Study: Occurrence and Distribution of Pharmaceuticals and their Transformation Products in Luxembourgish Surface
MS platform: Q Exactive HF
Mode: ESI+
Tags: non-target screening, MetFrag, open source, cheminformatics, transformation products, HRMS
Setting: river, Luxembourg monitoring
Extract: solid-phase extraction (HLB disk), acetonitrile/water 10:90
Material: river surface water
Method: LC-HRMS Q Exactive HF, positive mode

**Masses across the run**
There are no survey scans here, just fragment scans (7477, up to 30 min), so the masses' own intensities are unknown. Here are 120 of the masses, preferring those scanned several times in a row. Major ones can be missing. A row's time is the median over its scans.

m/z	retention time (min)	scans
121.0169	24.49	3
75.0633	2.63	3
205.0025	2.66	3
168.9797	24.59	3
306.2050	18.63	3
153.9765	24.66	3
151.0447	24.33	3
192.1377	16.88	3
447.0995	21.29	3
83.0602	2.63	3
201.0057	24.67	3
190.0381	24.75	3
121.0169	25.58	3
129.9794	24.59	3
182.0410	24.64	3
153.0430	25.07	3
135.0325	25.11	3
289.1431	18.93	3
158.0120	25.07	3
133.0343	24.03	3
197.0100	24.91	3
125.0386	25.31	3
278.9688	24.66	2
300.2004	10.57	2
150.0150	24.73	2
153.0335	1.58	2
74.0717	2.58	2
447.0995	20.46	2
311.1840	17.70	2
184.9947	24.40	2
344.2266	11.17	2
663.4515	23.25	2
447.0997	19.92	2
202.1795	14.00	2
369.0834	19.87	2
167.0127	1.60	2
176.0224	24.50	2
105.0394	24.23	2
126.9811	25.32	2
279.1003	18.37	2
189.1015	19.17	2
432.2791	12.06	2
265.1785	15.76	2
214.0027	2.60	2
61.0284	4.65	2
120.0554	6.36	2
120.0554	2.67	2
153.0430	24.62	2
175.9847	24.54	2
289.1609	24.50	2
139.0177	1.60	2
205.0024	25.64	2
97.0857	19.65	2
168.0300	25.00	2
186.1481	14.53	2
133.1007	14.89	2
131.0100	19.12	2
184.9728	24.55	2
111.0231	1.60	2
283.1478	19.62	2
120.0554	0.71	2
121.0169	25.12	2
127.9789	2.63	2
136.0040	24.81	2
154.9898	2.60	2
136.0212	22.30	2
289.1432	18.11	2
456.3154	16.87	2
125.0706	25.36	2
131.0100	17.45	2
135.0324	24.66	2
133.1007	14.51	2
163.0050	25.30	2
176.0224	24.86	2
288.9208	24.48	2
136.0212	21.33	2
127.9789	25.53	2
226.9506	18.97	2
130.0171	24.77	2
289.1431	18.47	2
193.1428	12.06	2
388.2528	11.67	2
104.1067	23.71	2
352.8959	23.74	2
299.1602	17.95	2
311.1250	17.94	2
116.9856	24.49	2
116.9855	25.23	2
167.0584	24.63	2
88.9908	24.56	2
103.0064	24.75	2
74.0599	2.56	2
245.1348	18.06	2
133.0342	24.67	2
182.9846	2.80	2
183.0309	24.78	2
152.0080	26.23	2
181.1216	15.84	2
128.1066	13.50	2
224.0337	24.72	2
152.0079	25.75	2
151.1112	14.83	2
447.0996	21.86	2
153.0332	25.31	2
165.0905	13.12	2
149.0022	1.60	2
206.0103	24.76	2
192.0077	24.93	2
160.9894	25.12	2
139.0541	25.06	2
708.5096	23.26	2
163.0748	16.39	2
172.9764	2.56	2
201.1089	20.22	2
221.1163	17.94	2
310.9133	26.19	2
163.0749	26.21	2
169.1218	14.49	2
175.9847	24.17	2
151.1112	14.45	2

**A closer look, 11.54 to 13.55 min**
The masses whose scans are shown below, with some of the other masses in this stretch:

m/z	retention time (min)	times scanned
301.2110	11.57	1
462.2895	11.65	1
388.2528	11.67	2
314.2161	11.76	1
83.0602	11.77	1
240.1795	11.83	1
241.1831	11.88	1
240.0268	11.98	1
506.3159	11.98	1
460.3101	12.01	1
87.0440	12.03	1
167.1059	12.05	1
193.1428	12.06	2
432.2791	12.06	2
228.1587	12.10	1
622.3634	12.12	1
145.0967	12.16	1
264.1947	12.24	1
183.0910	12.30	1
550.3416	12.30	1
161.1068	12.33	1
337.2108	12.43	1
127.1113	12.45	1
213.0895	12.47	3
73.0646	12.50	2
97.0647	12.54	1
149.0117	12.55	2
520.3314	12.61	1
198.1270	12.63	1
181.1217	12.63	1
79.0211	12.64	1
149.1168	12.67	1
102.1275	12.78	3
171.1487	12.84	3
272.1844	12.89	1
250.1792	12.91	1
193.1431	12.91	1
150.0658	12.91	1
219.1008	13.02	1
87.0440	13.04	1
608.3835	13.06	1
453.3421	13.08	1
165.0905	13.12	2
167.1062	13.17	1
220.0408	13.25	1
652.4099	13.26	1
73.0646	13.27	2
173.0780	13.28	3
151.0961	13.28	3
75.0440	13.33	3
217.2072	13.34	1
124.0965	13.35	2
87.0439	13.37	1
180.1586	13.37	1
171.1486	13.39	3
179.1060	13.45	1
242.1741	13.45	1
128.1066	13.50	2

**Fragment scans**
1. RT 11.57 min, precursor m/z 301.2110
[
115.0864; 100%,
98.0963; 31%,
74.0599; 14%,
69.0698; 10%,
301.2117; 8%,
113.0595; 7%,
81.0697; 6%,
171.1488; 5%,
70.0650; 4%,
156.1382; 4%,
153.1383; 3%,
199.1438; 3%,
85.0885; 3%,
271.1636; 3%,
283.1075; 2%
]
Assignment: Tentative composition C15H29N2O4+. Confidence 0.51.
Fragment ions: 301.2117 precursor; 171.1488 C9H19N2O+ loss of C6H10O3; 115.0864 C5H11N2O+ loss of C10H18O3; 113.0595 C6H9O2+ loss of C9H20N2O2; 98.0963 C6H12N+; 81.0697 C6H9+; 74.0599 C3H8NO+; 69.0698 C5H9+

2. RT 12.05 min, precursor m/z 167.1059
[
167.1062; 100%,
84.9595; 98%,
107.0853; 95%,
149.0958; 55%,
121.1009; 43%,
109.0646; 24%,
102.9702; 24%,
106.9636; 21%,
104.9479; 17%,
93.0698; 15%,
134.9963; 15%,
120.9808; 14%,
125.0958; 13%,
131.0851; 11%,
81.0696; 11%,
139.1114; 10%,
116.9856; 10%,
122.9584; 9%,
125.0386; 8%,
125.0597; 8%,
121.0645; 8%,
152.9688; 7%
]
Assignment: Ion formula C10H15O2+; adduct and structure open. Confidence 1.00.
Fragment ions: 167.1062 precursor; 149.0958 C10H13O+ loss of H2O; 139.1114 C9H15O+ loss of CO; 131.0851 C10H11+ loss of 2 H2O; 125.0958 C8H13O+ loss of C2H2O; 125.0597 C7H9O2+ loss of C3H6; 121.1009 C9H13+ loss of CH2O2; 121.0645 C8H9O+ loss of C2H6O; 109.0646 C7H9O+ loss of C3H6O; 107.0853 C8H11+ loss of C2H4O2; 93.0698 C7H9+ loss of C3H6O2; 81.0696 C6H9+ loss of C4H6O2

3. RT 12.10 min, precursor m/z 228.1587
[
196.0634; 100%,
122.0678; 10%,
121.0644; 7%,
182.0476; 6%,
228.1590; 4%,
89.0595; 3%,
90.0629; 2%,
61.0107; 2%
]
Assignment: Tentative composition C12H22NO3+. This ion alone may not settle the call. Much of the strong signal is not assigned to this ion.

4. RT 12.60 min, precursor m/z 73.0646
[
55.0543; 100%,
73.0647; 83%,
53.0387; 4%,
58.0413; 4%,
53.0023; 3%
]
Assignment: C4H9O+; most likely C4H8O as [M+H]+. No structure assigned. Confidence 0.95. Class: Organooxygen compounds.
Fragment ions: 73.0647 precursor; 55.0543 C4H7+ loss of H2O
Chance of each structure for C4H8O [M+H]+: Butanone, CCC(C)=O: 0.47; 2-methylpropanal, CC(C)C=O: 0.11; other: 0.42

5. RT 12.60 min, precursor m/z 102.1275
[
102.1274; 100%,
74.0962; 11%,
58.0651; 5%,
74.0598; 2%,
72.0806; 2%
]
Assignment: [M+H]+ of C6H15N, probably Triethylamine, CCN(CC)CC. Confidence 0.77. Class: Organonitrogen compounds.
Fragment ions: 102.1274 precursor; 74.0962 C4H12N+ loss of C2H4; 72.0806 C4H10N+ loss of C2H6; 58.0651 C3H8N+ loss of C3H8
Chance of each structure for C6H15N [M+H]+: Triethylamine, CCN(CC)CC: 0.77; other: 0.23

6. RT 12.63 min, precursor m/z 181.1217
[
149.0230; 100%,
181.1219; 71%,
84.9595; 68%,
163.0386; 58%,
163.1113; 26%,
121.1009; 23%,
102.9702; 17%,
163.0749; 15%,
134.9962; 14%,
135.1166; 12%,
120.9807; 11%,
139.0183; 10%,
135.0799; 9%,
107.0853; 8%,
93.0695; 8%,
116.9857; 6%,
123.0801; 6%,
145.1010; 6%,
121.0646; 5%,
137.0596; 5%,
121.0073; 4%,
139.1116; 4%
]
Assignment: C11H17O2+; most likely C11H16O2 as [M+H]+. No structure assigned. Much of the strong signal is not assigned to this ion.

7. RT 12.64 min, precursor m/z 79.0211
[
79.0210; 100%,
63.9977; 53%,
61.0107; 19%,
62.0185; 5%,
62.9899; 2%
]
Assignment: Dimethyl sulfoxide, C[S+](C)[O-]; C2H6OS, [M+H]+. No standard was run. Confidence 0.90.
Fragment ions: 79.0210 precursor; 61.0107 C2H5S+ loss of H2O
Chance of each structure for C2H6OS [M+H]+: Dimethyl sulfoxide, C[S+](C)[O-]: 0.90; other: 0.10

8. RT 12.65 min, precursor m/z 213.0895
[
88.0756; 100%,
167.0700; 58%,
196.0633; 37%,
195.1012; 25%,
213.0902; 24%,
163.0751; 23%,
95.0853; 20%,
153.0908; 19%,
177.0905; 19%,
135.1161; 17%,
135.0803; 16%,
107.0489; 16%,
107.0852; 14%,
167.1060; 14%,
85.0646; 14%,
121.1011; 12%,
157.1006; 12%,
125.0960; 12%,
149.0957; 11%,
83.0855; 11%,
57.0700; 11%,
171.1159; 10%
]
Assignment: Mass differences fit NH3 to 196.0633. Fragments with one fitting formula: 157.1006 C12H13+, 149.0957 C10H13O+, 135.1161 C10H15+, 135.0803 C9H11O+, 125.0960 C8H13O+, 121.1011 C9H13+, 107.0852 C8H11+, 107.0489 C7H7O+, 95.0853 C7H11+, 88.0756 C4H10NO+, 85.0646 C5H9O+, 83.0855 C6H11+, 57.0700 C4H9+.

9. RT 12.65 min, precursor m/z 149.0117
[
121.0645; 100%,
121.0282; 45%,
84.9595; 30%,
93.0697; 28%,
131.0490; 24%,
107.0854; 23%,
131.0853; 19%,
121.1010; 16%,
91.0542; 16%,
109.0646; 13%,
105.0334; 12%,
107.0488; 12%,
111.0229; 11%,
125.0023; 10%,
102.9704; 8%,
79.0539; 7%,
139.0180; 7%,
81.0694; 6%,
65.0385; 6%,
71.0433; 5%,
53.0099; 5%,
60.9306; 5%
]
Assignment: No annotation.

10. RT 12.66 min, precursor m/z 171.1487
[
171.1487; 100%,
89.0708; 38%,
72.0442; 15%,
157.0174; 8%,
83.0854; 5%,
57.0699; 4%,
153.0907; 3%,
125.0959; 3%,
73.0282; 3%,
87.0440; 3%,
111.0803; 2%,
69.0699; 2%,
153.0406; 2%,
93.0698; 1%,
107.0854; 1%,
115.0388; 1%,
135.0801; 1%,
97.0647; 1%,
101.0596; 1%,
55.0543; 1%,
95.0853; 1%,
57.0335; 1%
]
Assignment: Tentatively 3-Cyclohexyl-1,1-dimethylurea, CN(C)C(=O)NC1CCCCC1 or a related isomer (C9H18N2O, [M+H]+). Confidence 0.57.
Fragment ions: 171.1487 precursor; 125.0959 C8H13O+ loss of CH6N2; 111.0803 C7H11O+ loss of C2H8N2; 89.0708 C3H9N2O+ loss of C6H10; 83.0854 C6H11+ loss of C3H8N2O; 72.0442 C3H6NO+ loss of C6H13N; 69.0699 C5H9+ loss of C4H10N2O; 57.0699 C4H9+ loss of C5H10N2O
Chance of each structure for C9H18N2O [M+H]+: 3-Cyclohexyl-1,1-dimethylurea, CN(C)C(=O)NC1CCCCC1: 0.29; other: 0.71

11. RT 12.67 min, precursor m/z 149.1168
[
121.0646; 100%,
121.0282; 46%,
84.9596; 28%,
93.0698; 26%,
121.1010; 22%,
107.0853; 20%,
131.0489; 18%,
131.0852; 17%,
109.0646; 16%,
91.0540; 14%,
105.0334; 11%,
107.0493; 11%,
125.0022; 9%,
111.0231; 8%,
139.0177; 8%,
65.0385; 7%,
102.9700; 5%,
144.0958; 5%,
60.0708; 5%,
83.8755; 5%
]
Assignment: No confident match or formula.

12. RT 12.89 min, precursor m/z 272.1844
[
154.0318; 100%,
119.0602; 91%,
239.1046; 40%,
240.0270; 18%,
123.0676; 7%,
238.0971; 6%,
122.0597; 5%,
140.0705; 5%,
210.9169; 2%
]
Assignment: Fragments with one fitting formula: 140.0705 C7H10NO2+, 119.0602 C7H7N2+.

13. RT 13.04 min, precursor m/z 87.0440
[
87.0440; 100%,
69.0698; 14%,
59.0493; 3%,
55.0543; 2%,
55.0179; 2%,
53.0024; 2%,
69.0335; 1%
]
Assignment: Tentative composition C4H7O2+. Possibly formed in the source.

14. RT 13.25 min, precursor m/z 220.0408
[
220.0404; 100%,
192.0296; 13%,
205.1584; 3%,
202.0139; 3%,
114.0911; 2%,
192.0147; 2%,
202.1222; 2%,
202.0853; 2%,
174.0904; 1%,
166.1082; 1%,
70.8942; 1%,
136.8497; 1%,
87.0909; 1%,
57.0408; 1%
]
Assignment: Unassigned.

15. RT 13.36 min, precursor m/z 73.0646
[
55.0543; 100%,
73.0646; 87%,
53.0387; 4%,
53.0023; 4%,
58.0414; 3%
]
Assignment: C4H9O+; most likely C4H8O as [M+H]+. No structure assigned. Confidence 0.95. Class: Organooxygen compounds.
Fragment ions: 73.0646 precursor; 55.0543 C4H7+ loss of H2O
Chance of each structure for C4H8O [M+H]+: Butanone, CCC(C)=O: 0.47; 2-methylpropanal, CC(C)C=O: 0.11; other: 0.42

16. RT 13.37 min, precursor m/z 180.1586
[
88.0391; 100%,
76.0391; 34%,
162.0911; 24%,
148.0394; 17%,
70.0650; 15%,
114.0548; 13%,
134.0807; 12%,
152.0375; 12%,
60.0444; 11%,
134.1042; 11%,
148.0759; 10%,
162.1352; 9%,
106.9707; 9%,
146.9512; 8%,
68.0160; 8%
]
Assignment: No confident match or formula.

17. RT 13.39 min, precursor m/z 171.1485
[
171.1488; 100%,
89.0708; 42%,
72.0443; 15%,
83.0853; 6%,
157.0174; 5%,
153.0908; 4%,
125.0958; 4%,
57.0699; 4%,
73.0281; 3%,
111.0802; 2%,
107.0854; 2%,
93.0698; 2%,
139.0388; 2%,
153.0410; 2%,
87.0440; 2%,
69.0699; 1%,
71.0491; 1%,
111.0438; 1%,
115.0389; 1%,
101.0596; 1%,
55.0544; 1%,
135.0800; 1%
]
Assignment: Tentatively 3-Cyclohexyl-1,1-dimethylurea, CN(C)C(=O)NC1CCCCC1 or a related isomer (C9H18N2O, [M+H]+). Confidence 0.57.
Fragment ions: 171.1488 precursor; 125.0958 C8H13O+ loss of CH6N2; 111.0802 C7H11O+ loss of C2H8N2; 107.0854 C8H11+; 93.0698 C7H9+; 89.0708 C3H9N2O+ loss of C6H10; 83.0853 C6H11+ loss of C3H8N2O; 72.0443 C3H6NO+ loss of C6H13N; 57.0699 C4H9+ loss of C5H10N2O
Chance of each structure for C9H18N2O [M+H]+: 3-Cyclohexyl-1,1-dimethylurea, CN(C)C(=O)NC1CCCCC1: 0.29; other: 0.71

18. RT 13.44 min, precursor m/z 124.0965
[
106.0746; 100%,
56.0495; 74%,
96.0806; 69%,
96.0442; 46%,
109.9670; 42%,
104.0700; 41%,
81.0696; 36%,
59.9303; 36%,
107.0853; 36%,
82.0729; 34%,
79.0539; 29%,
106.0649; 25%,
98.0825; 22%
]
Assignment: Unassigned.

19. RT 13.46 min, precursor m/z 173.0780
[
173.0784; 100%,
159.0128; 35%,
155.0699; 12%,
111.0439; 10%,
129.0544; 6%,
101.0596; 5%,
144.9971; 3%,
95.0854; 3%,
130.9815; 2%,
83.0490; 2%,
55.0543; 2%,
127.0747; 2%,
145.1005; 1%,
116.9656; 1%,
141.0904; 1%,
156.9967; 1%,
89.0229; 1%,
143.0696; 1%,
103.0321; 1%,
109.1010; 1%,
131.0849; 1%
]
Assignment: Tentative composition C6H14NaO4+. The call may need more than this one scan.

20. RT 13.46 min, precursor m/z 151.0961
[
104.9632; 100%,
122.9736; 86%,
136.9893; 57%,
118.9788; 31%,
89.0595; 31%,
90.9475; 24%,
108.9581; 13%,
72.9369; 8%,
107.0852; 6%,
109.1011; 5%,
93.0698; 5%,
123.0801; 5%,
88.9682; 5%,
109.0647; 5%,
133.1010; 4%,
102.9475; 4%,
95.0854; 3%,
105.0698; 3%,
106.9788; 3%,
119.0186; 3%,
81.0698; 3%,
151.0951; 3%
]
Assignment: C6H15O4+; most likely C6H14O4 as [M+H]+. No structure assigned. Much of the strong signal is not assigned to this ion.

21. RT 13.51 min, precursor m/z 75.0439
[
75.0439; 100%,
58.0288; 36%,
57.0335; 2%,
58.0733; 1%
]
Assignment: C3H7O2+; most likely C3H6O2 as [M+H]+. No structure assigned.

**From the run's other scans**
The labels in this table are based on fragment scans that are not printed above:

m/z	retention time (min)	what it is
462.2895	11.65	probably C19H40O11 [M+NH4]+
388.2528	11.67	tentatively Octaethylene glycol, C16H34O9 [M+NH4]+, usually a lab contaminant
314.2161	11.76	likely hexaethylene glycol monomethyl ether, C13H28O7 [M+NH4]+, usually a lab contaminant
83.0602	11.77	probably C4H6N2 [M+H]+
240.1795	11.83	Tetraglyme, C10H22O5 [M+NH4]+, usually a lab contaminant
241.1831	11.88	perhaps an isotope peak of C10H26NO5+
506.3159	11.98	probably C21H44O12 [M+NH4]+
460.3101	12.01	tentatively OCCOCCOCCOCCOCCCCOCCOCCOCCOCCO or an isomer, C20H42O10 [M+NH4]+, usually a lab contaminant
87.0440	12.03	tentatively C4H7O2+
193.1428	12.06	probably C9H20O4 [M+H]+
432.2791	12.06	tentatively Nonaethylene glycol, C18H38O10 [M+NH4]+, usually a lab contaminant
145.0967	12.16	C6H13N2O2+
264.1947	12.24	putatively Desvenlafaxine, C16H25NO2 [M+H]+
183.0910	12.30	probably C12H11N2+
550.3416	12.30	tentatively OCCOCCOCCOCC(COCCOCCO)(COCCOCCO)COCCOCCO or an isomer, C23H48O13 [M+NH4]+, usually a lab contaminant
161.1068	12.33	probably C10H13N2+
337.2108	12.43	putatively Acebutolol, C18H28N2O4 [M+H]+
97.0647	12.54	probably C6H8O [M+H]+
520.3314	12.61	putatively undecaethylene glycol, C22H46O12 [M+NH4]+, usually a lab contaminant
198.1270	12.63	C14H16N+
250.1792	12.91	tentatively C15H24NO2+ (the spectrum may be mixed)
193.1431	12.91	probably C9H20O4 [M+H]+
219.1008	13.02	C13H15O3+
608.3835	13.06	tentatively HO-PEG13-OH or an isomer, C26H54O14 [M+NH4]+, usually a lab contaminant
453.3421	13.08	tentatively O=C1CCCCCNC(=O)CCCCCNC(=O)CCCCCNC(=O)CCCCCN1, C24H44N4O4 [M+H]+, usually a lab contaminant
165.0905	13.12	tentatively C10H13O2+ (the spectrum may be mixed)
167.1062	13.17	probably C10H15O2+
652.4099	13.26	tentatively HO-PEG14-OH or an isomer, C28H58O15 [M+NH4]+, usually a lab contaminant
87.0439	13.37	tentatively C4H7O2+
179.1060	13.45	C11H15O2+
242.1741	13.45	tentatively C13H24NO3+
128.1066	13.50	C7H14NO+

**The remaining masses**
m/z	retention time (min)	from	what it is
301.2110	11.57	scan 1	tentatively C15H29N2O4+
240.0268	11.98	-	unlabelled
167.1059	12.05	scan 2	C10H15O2+
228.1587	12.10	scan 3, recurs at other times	tentatively C12H22NO3+ (the spectrum may be mixed) (perhaps background, or a peak's tail)
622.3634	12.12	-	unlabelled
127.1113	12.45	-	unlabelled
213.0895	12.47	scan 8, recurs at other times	unlabelled (perhaps background, or a peak's tail)
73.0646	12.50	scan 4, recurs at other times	probably C4H8O [M+H]+ (perhaps background, or a peak's tail)
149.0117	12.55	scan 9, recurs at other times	unlabelled (perhaps background, or a peak's tail)
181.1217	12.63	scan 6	probably C11H16O2 [M+H]+ (the spectrum may be mixed)
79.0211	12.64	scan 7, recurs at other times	Dimethyl sulfoxide, C2H6OS [M+H]+, usually a lab contaminant (perhaps background, or a peak's tail)
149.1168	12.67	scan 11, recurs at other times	unlabelled (perhaps background, or a peak's tail)
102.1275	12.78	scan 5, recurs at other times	likely Triethylamine, C6H15N [M+H]+, usually a lab contaminant (perhaps background, or a peak's tail)
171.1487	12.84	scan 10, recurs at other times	tentatively 3-Cyclohexyl-1,1-dimethylurea or an isomer, C9H18N2O [M+H]+ (perhaps background, or a peak's tail)
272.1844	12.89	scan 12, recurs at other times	unlabelled (perhaps background, or a peak's tail)
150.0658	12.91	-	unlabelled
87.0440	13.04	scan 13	tentatively C4H7O2+
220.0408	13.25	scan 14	unlabelled
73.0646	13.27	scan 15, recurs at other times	probably C4H8O [M+H]+ (perhaps background, or a peak's tail)
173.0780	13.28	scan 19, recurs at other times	tentatively C6H14NaO4+ (perhaps background, or a peak's tail)
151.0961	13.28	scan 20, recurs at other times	probably C6H14O4 [M+H]+ (the spectrum may be mixed) (perhaps background, or a peak's tail)
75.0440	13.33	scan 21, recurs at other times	probably C3H6O2 [M+H]+ (perhaps background, or a peak's tail)
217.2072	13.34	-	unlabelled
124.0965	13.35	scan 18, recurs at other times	unlabelled (perhaps background, or a peak's tail)
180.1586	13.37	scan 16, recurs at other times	unlabelled (perhaps background, or a peak's tail)
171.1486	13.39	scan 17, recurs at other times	tentatively 3-Cyclohexyl-1,1-dimethylurea or an isomer, C9H18N2O [M+H]+ (perhaps background, or a peak's tail)